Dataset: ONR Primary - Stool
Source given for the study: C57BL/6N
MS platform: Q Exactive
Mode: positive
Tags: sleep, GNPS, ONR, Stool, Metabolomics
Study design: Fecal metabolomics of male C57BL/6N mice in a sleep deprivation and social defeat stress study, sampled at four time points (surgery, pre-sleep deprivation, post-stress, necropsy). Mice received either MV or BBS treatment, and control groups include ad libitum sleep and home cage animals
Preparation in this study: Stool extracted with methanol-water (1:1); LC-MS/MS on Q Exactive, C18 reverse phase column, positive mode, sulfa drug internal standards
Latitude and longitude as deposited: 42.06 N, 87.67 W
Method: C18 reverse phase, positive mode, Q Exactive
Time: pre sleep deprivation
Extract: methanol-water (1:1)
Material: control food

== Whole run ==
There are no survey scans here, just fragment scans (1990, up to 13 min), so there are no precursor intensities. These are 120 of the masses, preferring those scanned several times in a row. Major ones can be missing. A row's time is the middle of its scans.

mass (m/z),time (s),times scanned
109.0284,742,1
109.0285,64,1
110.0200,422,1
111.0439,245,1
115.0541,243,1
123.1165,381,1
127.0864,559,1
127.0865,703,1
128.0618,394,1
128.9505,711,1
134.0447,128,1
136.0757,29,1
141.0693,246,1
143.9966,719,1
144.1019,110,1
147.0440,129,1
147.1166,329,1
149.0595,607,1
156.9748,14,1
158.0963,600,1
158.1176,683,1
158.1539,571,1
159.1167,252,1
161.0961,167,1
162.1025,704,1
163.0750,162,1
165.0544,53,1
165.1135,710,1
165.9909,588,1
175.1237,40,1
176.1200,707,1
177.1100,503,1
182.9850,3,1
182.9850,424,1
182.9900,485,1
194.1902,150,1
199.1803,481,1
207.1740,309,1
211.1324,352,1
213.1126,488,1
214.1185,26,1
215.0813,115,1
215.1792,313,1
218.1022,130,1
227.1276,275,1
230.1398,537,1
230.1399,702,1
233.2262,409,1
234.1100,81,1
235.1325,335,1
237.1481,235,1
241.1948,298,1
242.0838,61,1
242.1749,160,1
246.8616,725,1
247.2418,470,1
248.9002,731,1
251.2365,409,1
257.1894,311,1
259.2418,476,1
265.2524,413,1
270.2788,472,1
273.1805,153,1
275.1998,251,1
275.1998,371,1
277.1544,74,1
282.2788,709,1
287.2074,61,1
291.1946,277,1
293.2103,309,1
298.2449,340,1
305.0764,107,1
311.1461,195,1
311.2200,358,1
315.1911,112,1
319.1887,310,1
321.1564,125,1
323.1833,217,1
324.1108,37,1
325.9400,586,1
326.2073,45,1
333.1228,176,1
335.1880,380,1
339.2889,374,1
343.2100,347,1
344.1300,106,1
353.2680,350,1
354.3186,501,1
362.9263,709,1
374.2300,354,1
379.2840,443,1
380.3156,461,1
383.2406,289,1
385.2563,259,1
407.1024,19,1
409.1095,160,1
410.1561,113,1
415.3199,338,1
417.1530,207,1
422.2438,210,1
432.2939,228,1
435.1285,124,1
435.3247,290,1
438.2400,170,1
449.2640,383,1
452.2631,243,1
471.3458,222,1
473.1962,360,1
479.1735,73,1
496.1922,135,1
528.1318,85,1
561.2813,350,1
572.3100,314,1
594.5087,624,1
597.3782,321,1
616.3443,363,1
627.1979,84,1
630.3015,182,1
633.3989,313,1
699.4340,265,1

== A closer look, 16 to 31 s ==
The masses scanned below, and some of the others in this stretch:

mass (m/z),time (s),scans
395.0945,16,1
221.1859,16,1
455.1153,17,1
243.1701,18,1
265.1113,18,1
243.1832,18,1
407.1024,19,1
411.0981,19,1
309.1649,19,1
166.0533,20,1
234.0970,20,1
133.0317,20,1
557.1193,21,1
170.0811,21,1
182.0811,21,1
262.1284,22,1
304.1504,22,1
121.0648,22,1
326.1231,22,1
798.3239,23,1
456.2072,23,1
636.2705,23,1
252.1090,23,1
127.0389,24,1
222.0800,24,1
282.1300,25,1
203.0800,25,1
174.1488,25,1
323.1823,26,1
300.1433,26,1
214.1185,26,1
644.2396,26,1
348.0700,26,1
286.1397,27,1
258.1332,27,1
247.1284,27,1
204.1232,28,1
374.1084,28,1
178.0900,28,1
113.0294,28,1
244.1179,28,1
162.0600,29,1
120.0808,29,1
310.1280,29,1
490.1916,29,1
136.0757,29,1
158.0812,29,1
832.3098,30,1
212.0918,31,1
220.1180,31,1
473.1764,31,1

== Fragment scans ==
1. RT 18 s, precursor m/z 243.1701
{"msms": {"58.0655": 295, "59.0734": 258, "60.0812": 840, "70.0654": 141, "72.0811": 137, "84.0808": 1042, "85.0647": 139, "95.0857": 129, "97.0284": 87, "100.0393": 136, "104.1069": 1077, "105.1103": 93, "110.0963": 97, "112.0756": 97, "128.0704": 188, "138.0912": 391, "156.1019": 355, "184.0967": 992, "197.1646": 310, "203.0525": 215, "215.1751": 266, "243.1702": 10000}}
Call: The ion is C12H23N2O3+.
Peaks:
243.1702 precursor
215.1751 C11H23N2O2+ loss of CO
197.1646 C11H21N2O+ loss of CH2O2
184.0967 C9H14NO3+ loss of C3H9N
156.1019 C8H14NO2+ loss of C4H9NO
138.0912 C8H12NO+
128.0704 C6H10NO2+
112.0756 C6H10NO+
110.0963 C7H12N+
104.1069 C5H14NO+
100.0393 C4H6NO2+
97.0284 C5H5O2+
95.0857 C7H11+
85.0647 C5H9O+
84.0808 C5H10N+
72.0811 C4H10N+
70.0654 C4H8N+
60.0812 C3H10N+
58.0655 C3H8N+

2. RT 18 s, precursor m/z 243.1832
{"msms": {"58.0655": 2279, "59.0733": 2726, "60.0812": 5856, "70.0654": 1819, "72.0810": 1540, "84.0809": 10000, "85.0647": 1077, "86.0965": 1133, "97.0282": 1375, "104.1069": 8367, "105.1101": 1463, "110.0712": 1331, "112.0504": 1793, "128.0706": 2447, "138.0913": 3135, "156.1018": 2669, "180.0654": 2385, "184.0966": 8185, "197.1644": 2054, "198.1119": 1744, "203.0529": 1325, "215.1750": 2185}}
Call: Fragments with one fitting formula: 156.1018 C8H14NO2+, 138.0913 C8H12NO+, 128.0706 C6H10NO2+, 112.0504 C4H6N3O+, 110.0712 C5H8N3+, 104.1069 C5H14NO+, 86.0965 C5H12N+, 84.0809 C5H10N+, 72.0810 C4H10N+, 70.0654 C4H8N+, 60.0812 C3H10N+, 58.0655 C3H8N+.

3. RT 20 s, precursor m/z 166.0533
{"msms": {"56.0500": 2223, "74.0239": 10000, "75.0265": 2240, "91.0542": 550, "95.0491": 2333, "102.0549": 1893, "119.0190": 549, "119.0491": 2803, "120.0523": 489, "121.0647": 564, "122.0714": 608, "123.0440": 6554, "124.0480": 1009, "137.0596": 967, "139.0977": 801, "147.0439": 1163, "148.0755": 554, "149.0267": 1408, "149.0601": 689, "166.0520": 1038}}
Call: Likely Methionine sulfoxide, C[S+]([O-])CCC(N)C(=O)O (C5H11NO3S, [M+H]+).

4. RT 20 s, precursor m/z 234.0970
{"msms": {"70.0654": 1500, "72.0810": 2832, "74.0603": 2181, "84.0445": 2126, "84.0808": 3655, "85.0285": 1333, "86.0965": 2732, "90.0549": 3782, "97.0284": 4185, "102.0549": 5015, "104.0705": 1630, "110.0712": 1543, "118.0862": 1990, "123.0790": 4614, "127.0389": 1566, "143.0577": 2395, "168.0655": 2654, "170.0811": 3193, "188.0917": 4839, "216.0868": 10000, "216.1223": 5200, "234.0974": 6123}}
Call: The ion is C9H16NO6+. Likely class: Carboxylic acids and derivatives.
Peaks:
234.0974 precursor
216.0868 C9H14NO5+ loss of H2O
188.0917 C8H14NO4+ loss of CH2O2
170.0811 C8H12NO3+ loss of CH2O2 + H2O
168.0655 C8H10NO3+
127.0389 C6H7O3+
118.0862 C5H12NO2+
104.0705 C4H10NO2+
102.0549 C4H8NO2+
97.0284 C5H5O2+
90.0549 C3H8NO2+
86.0965 C5H12N+
85.0285 C4H5O2+
84.0808 C5H10N+
84.0445 C4H6NO+
74.0603 C3H8NO+
72.0810 C4H10N+
70.0654 C4H8N+

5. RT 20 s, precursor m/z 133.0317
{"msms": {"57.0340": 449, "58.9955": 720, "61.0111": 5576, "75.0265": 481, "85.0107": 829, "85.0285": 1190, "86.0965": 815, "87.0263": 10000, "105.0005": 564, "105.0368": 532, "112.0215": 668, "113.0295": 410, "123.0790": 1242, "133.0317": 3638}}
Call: Likely formula C5H8O2S ([M+H]+, ion C5H9O2S+).
Peaks:
133.0317 precursor
105.0368 C4H9OS+ loss of CO
105.0005 C3H5O2S+ loss of C2H4
87.0263 C4H7S+ loss of CH2O2
85.0285 C4H5O2+ loss of CH4S
85.0107 C4H5S+ loss of CH4O2
75.0265 C3H7S+ loss of C2H2O2
61.0111 C2H5S+ loss of C3H4O2
58.9955 C2H3S+ loss of C3H6O2
57.0340 C3H5O+ loss of C2H4OS
Chance of each structure for C5H8O2S [M+H]+:
0.42 3-methylsulfanyloxolan-2-one, CSC1CCOC1=O
0.58 other

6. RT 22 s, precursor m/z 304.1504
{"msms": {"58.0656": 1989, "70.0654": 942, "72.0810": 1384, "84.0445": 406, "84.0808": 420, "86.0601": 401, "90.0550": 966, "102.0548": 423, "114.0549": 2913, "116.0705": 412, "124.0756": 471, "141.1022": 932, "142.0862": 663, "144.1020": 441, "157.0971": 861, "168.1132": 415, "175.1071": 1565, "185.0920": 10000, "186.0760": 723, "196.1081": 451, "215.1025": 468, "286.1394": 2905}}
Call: Likely Nicotianamine, NC(CCNC(CCN1CCC1C(=O)O)C(=O)O)C(=O)O (C12H21N3O6, [M+H]+). Likely class: Carboxylic acids and derivatives.
Peaks:
286.1394 C12H20N3O5+ loss of H2O
215.1025 C9H15N2O4+ (piece *CNC(CCN1CCC1C(=O)O)C(=O)O)
196.1081 C9H14N3O2+
186.0760 C8H12NO4+ (piece *C(CCN1CCC1C(=O)O)C(=O)O)
185.0920 C8H13N2O3+
175.1071 C7H15N2O3+
168.1132 C8H14N3O+
157.0971 C7H13N2O2+
144.1020 C7H14NO2+
142.0862 C7H12NO2+
141.1022 C7H13N2O+
124.0756 C7H10NO+
116.0705 C5H10NO2+ (piece *CN1CCC1C(=O)O)
114.0549 C5H8NO2+ (piece *CN1CCC1C(=O)O)
102.0548 C4H8NO2+
90.0550 C3H8NO2+
86.0601 C4H8NO+
84.0808 C5H10N+
84.0445 C4H6NO+
72.0810 C4H10N+
70.0654 C4H8N+
58.0656 C3H8N+
Chance of each structure for C12H21N3O6 [M+H]+:
0.73 Nicotianamine, NC(CCNC(CCN1CCC1C(=O)O)C(=O)O)C(=O)O
0.27 other

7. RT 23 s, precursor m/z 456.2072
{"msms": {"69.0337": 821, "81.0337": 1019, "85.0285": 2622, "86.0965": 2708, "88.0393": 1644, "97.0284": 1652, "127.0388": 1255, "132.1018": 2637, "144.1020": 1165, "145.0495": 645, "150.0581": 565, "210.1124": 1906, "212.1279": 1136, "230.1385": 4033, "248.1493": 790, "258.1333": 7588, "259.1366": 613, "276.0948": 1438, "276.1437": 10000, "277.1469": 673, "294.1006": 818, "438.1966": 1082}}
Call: The ion is C18H34NO12+.
Peaks:
438.1966 C18H32NO11+ loss of H2O
276.1437 C12H22NO6+
258.1333 C12H20NO5+
248.1493 C11H22NO5+
230.1385 C11H20NO4+
212.1279 C11H18NO3+
210.1124 C11H16NO3+
145.0495 C6H9O4+
144.1020 C7H14NO2+
132.1018 C6H14NO2+
127.0388 C6H7O3+
97.0284 C5H5O2+
88.0393 C3H6NO2+
86.0965 C5H12N+
85.0285 C4H5O2+
81.0337 C5H5O+
69.0337 C4H5O+

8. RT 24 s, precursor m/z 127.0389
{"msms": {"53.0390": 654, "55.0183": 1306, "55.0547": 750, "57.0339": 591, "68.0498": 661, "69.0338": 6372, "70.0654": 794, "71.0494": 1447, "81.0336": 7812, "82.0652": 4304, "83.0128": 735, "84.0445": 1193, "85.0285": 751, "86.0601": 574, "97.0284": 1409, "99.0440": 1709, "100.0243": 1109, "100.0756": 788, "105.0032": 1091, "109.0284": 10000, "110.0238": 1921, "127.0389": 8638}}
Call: The ion is C6H7O3+.
Peaks:
127.0389 precursor
109.0284 C6H5O2+ loss of H2O
99.0440 C5H7O2+ loss of CO
97.0284 C5H5O2+ loss of CH2O
85.0285 C4H5O2+ loss of C2H2O
83.0128 C4H3O2+ loss of C2H4O
81.0336 C5H5O+ loss of CH2O2
71.0494 C4H7O+ loss of C2O2
69.0338 C4H5O+ loss of C2H2O2
57.0339 C3H5O+ loss of C3H2O2
55.0547 C4H7+ loss of C2O3
55.0183 C3H3O+ loss of C3H4O2
53.0390 C4H5+ loss of C2H2O3

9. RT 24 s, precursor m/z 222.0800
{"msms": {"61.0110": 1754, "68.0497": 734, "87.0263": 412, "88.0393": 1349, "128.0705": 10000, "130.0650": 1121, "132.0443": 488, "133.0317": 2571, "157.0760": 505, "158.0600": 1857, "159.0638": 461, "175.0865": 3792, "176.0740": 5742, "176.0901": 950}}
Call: Likely formula C8H15NO4S ([M+H]+, ion C8H16NO4S+). Likely class: Carboxylic acids and derivatives.
Peaks:
176.0740 C7H14NO2S+ loss of CH2O2
133.0317 C5H9O2S+ loss of C3H7NO2
132.0443 C8H6NO+
128.0705 C6H10NO2+ loss of C2H6O2S
88.0393 C3H6NO2+
87.0263 C4H7S+
68.0497 C4H6N+
61.0110 C2H5S+

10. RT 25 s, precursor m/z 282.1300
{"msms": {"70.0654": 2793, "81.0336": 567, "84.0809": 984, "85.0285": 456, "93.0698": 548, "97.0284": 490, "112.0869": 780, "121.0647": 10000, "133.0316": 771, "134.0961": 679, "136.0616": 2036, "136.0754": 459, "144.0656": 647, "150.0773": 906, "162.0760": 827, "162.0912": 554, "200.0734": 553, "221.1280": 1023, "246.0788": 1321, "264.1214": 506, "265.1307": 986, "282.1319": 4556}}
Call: Fragments with one fitting formula: 150.0773 C6H8N5+, 144.0656 C6H10NO3+, 136.0616 C5H6N5+, 112.0869 C5H10N3+, 93.0698 C7H9+, 84.0809 C5H10N+, 81.0336 C5H5O+, 70.0654 C4H8N+.

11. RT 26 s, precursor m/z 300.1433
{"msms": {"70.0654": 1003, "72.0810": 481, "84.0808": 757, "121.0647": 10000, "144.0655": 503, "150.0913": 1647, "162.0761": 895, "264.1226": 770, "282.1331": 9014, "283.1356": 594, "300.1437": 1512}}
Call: Likely formula C14H21NO6 ([M+H]+, ion C14H22NO6+).
Peaks:
300.1437 precursor
282.1331 C14H20NO5+ loss of H2O
264.1226 C14H18NO4+ loss of 2 H2O
162.0761 C6H12NO4+
150.0913 C9H12NO+
144.0655 C6H10NO3+
121.0647 C8H9O+
84.0808 C5H10N+
72.0810 C4H10N+
70.0654 C4H8N+
Chance of each structure for C14H21NO6 [M+H]+:
0.07 OCC1OC(O)(CNCCc2ccc(O)cc2)C(O)C1O (in silico)
0.07 O=C(CNCCc1ccc(O)cc1)C(O)C(O)C(O)CO (in silico)
0.86 other

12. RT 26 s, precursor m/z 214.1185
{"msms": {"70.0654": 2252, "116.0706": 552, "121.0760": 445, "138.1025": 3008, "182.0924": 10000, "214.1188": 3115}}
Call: Likely formula C9H15N3O3 ([M+H]+, ion C9H16N3O3+). Likely class: Carboxylic acids and derivatives.
Peaks:
214.1188 precursor
182.0924 C8H12N3O2+ loss of CH4O
138.1025 C7H12N3+ loss of C2H4O3
121.0760 C7H9N2+ loss of C2H7NO3
116.0706 C5H10NO2+ loss of C4H6N2O
70.0654 C4H8N+

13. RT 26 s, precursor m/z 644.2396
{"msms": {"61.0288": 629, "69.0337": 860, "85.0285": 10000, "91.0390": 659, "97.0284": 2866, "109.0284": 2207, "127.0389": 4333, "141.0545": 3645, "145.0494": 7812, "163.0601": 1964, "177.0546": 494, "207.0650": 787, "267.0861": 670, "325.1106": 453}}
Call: The ion is C25H42NO18+.
Peaks:
267.0861 C13H15O6+
207.0650 C11H11O4+
177.0546 C10H9O3+
163.0601 C6H11O5+
145.0494 C6H9O4+
141.0545 C7H9O3+
127.0389 C6H7O3+
109.0284 C6H5O2+
97.0284 C5H5O2+
91.0390 C3H7O3+
85.0285 C4H5O2+
69.0337 C4H5O+
61.0288 C2H5O2+

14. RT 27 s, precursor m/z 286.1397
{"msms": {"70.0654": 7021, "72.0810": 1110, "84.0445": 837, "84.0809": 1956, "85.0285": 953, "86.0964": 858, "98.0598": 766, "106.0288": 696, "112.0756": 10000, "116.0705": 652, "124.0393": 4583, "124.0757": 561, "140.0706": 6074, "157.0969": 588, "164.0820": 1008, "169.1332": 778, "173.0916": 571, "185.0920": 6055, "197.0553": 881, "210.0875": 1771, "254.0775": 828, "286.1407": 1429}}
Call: Comes out with scan 6, and together they fit one molecule, C12H21N3O6, as [M+H]+ there and [M+H-H2O]+ here. So this ion is probably C12H20N3O5+.
Peaks:
286.1407 precursor
210.0875 C9H12N3O3+ loss of C3H8O2
197.0553 C8H9N2O4+ loss of C4H11NO
185.0920 C8H13N2O3+
173.0916 C7H13N2O3+
169.1332 C9H17N2O+
164.0820 C8H10N3O+
157.0969 C7H13N2O2+
140.0706 C7H10NO2+
124.0757 C7H10NO+
124.0393 C6H6NO2+
116.0705 C5H10NO2+
112.0756 C6H10NO+
106.0288 C6H4NO+
98.0598 C5H8NO+
86.0964 C5H12N+
85.0285 C4H5O2+
84.0809 C5H10N+
84.0445 C4H6NO+
72.0810 C4H10N+
70.0654 C4H8N+

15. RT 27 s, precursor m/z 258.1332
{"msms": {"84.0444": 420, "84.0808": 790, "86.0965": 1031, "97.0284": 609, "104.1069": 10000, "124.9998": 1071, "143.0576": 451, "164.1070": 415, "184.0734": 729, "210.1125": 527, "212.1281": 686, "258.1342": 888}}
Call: Best ion formula, uncertain: C12H20NO5+. A better scan would help confirm this.
Peaks:
258.1342 precursor
212.1281 C11H18NO3+ loss of CH2O2
210.1125 C11H16NO3+ loss of CH4O2
164.1070 C10H14NO+ loss of C2H6O4
104.1069 C5H14NO+
97.0284 C5H5O2+
86.0965 C5H12N+
84.0808 C5H10N+
84.0444 C4H6NO+

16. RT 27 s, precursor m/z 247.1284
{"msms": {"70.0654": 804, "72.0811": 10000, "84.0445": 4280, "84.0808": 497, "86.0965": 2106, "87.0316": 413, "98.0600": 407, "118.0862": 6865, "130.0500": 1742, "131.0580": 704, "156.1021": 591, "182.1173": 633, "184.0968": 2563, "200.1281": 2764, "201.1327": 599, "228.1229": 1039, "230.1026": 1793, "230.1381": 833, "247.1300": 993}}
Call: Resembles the [M+H]+ spectrum of gamma-Glutamylleucine (CC(C)CC(N=C(O)CCC(N)C(=O)O)C(=O)O, m/z 261.1445); the precursor differs by -CH2. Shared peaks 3, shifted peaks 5. Likely C10H18N2O5, observed as [M+H]+. Treat the relationship as a lead only.
Peaks:
247.1300 precursor
230.1026 C10H16NO5+ loss of NH3
184.0968 C9H14NO3+ loss of CH5NO2
156.1021 C8H14NO2+ loss of C2H5NO3
130.0500 C5H8NO3+
118.0862 C5H12NO2+
86.0965 C5H12N+
84.0445 C4H6NO+
72.0811 C4H10N+

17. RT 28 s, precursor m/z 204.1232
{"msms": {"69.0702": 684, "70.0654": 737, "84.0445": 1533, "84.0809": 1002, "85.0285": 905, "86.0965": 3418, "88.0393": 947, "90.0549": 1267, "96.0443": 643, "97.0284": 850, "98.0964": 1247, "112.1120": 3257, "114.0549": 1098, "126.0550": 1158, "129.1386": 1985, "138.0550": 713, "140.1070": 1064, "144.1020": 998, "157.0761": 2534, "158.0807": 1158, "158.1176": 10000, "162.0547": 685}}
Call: The ion is C9H18NO4+. Likely class: Carboxylic acids and derivatives.
Peaks:
158.1176 C8H16NO2+ loss of CH2O2
144.1020 C7H14NO2+ loss of C2H4O2
140.1070 C8H14NO+ loss of CH2O2 + H2O
138.0550 C7H8NO2+
126.0550 C6H8NO2+
114.0549 C5H8NO2+ loss of C4H10O2
112.1120 C7H14N+ loss of C2H4O4
98.0964 C6H12N+
97.0284 C5H5O2+
96.0443 C5H6NO+
90.0549 C3H8NO2+
88.0393 C3H6NO2+
86.0965 C5H12N+
85.0285 C4H5O2+
84.0809 C5H10N+
84.0445 C4H6NO+
70.0654 C4H8N+
69.0702 C5H9+

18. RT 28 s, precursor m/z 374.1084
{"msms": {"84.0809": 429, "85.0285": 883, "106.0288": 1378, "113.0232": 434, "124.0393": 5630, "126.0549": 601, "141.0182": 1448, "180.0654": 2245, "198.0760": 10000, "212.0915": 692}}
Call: Likely formula C15H19NO10 ([M+H]+, ion C15H20NO10+). Likely class: Organooxygen compounds.
Peaks:
212.0915 C10H14NO4+
198.0760 C9H12NO4+
180.0654 C9H10NO3+
141.0182 C6H5O4+
126.0549 C6H8NO2+
124.0393 C6H6NO2+
113.0232 C5H5O3+
106.0288 C6H4NO+
85.0285 C4H5O2+
84.0809 C5H10N+
Chance of each structure for C15H19NO10 [M+H]+:
0.15 O=C(OCC(O)COC1OC(C(=O)O)C(O)C(O)C1O)c1cccnc1 (in silico)
0.06 O=C(OCC(CO)OC1OC(C(=O)O)C(O)C(O)C1O)c1cccnc1 (in silico)
0.79 other

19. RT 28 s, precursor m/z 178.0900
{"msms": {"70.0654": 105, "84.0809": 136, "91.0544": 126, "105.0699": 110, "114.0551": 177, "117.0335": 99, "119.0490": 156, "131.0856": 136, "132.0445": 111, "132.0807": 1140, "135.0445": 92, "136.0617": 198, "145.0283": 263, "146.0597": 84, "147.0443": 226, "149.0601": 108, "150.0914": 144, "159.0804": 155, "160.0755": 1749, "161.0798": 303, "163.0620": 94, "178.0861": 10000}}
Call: Fragments with one fitting formula: 84.0809 C5H10N+, 70.0654 C4H8N+.

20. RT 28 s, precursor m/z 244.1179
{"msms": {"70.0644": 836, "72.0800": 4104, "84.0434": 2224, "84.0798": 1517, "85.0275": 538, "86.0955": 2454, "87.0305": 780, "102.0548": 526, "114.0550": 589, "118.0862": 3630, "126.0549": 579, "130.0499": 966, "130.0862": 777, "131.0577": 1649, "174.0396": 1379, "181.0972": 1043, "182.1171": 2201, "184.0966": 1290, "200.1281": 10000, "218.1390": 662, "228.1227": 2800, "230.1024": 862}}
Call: The ion is C11H18NO5+.
Peaks:
230.1024 C10H16NO5+ loss of CH2
200.1281 C10H18NO3+ loss of CO2
184.0966 C9H14NO3+ loss of C2H4O2
182.1171 C10H16NO2+ loss of CH2O3
174.0396 C6H8NO5+ loss of C5H10
130.0862 C6H12NO2+
130.0499 C5H8NO3+
126.0549 C6H8NO2+
118.0862 C5H12NO2+
114.0550 C5H8NO2+
102.0548 C4H8NO2+
86.0955 C5H12N+
85.0275 C4H5O2+
84.0798 C5H10N+
84.0434 C4H6NO+
72.0800 C4H10N+
70.0644 C4H8N+

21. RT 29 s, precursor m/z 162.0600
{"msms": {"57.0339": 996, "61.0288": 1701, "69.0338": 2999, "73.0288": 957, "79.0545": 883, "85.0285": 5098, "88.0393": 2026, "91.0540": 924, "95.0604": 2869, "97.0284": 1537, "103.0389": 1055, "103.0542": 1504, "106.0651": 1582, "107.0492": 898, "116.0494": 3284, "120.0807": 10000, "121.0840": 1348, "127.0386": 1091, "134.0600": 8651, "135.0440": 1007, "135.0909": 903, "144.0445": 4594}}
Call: Fragments with one fitting formula: 88.0393 C3H6NO2+, 85.0285 C4H5O2+, 73.0288 C3H5O2+, 69.0338 C4H5O+, 61.0288 C2H5O2+, 57.0339 C3H5O+.

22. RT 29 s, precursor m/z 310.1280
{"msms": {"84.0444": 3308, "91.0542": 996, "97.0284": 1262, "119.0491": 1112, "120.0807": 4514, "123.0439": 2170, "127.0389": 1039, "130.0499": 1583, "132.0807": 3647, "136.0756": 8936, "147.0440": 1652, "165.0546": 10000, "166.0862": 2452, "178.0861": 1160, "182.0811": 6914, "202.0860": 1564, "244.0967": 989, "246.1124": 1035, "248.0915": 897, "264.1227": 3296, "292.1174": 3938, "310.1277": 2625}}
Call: The ion is C15H20NO6+. Likely class: Carboxylic acids and derivatives.
Peaks:
310.1277 precursor
292.1174 C15H18NO5+ loss of H2O
264.1227 C14H18NO4+ loss of CH2O2
248.0915 C13H14NO4+ loss of C2H6O2
246.1124 C14H16NO3+ loss of CH2O2 + H2O
244.0967 C14H14NO3+
202.0860 C12H12NO2+
182.0811 C9H12NO3+
178.0861 C10H12NO2+
166.0862 C9H12NO2+
165.0546 C9H9O3+
147.0440 C9H7O2+
136.0756 C8H10NO+
132.0807 C9H10N+
130.0499 C5H8NO3+
127.0389 C6H7O3+
123.0439 C7H7O2+
120.0807 C8H10N+
119.0491 C8H7O+
97.0284 C5H5O2+
91.0542 C7H7+
84.0444 C4H6NO+

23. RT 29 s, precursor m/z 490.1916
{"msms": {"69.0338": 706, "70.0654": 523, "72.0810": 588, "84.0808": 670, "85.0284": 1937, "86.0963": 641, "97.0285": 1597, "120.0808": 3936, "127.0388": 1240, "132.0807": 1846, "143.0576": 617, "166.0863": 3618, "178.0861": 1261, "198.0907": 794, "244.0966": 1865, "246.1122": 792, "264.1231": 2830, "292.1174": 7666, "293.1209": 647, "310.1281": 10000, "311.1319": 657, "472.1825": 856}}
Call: The ion is C21H32NO12+. Likely class: Carboxylic acids and derivatives.
Peaks:
472.1825 C21H30NO11+ loss of H2O
310.1281 C15H20NO6+
292.1174 C15H18NO5+
264.1231 C14H18NO4+
246.1122 C14H16NO3+
244.0966 C14H14NO3+
198.0907 C13H12NO+
178.0861 C10H12NO2+
166.0863 C9H12NO2+
132.0807 C9H10N+
127.0388 C6H7O3+
120.0808 C8H10N+
97.0285 C5H5O2+
86.0963 C5H12N+
85.0284 C4H5O2+
84.0808 C5H10N+
72.0810 C4H10N+
70.0654 C4H8N+
69.0338 C4H5O+

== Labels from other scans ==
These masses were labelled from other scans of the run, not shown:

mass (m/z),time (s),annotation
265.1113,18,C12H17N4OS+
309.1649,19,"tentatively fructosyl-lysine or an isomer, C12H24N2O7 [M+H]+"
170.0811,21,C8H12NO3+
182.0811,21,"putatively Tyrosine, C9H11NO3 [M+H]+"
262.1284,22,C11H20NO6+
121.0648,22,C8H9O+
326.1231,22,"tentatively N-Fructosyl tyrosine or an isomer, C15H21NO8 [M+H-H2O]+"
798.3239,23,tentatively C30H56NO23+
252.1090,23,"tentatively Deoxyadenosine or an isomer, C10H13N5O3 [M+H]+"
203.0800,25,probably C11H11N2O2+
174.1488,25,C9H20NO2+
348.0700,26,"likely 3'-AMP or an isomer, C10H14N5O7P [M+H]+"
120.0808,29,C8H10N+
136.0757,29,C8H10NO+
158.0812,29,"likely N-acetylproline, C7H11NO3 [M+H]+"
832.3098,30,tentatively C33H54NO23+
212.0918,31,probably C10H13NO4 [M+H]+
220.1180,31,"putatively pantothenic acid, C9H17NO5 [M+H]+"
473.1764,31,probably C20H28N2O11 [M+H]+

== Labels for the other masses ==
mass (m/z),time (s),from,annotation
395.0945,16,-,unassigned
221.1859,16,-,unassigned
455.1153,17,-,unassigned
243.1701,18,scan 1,C12H23N2O3+
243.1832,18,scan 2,unassigned
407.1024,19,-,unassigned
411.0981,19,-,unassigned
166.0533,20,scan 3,"likely Methionine sulfoxide, C5H11NO3S [M+H]+"
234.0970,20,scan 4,C9H16NO6+
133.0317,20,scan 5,probably C5H8O2S [M+H]+
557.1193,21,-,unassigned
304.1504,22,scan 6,"likely Nicotianamine, C12H21N3O6 [M+H]+"
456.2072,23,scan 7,C18H34NO12+
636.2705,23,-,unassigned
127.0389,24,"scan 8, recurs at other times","C6H7O3+ (perhaps background, or a peak's tail)"
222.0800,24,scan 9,probably C8H15NO4S [M+H]+
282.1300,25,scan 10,unassigned
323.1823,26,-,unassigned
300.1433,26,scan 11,probably C14H21NO6 [M+H]+
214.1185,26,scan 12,probably C9H15N3O3 [M+H]+
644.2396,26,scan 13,C25H42NO18+
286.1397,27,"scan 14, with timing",probably [M+H-H2O]+ of the molecule that gives 304.1504 (likely Nicotianamine)
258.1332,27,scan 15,tentatively C12H20NO5+
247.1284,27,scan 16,probably C10H18N2O5 [M+H]+
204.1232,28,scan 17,C9H18NO4+
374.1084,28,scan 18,probably C15H19NO10 [M+H]+
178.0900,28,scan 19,unassigned
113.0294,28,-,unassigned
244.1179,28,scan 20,C11H18NO5+
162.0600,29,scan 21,unassigned
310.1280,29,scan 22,C15H20NO6+
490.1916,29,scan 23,C21H32NO12+

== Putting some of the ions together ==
- At 22 s, 2 masses probably come from one molecule, likely Nicotianamine (C12H21N3O6): 304.1504 [M+H]+ and 286.1397 [M+H-H2O]+.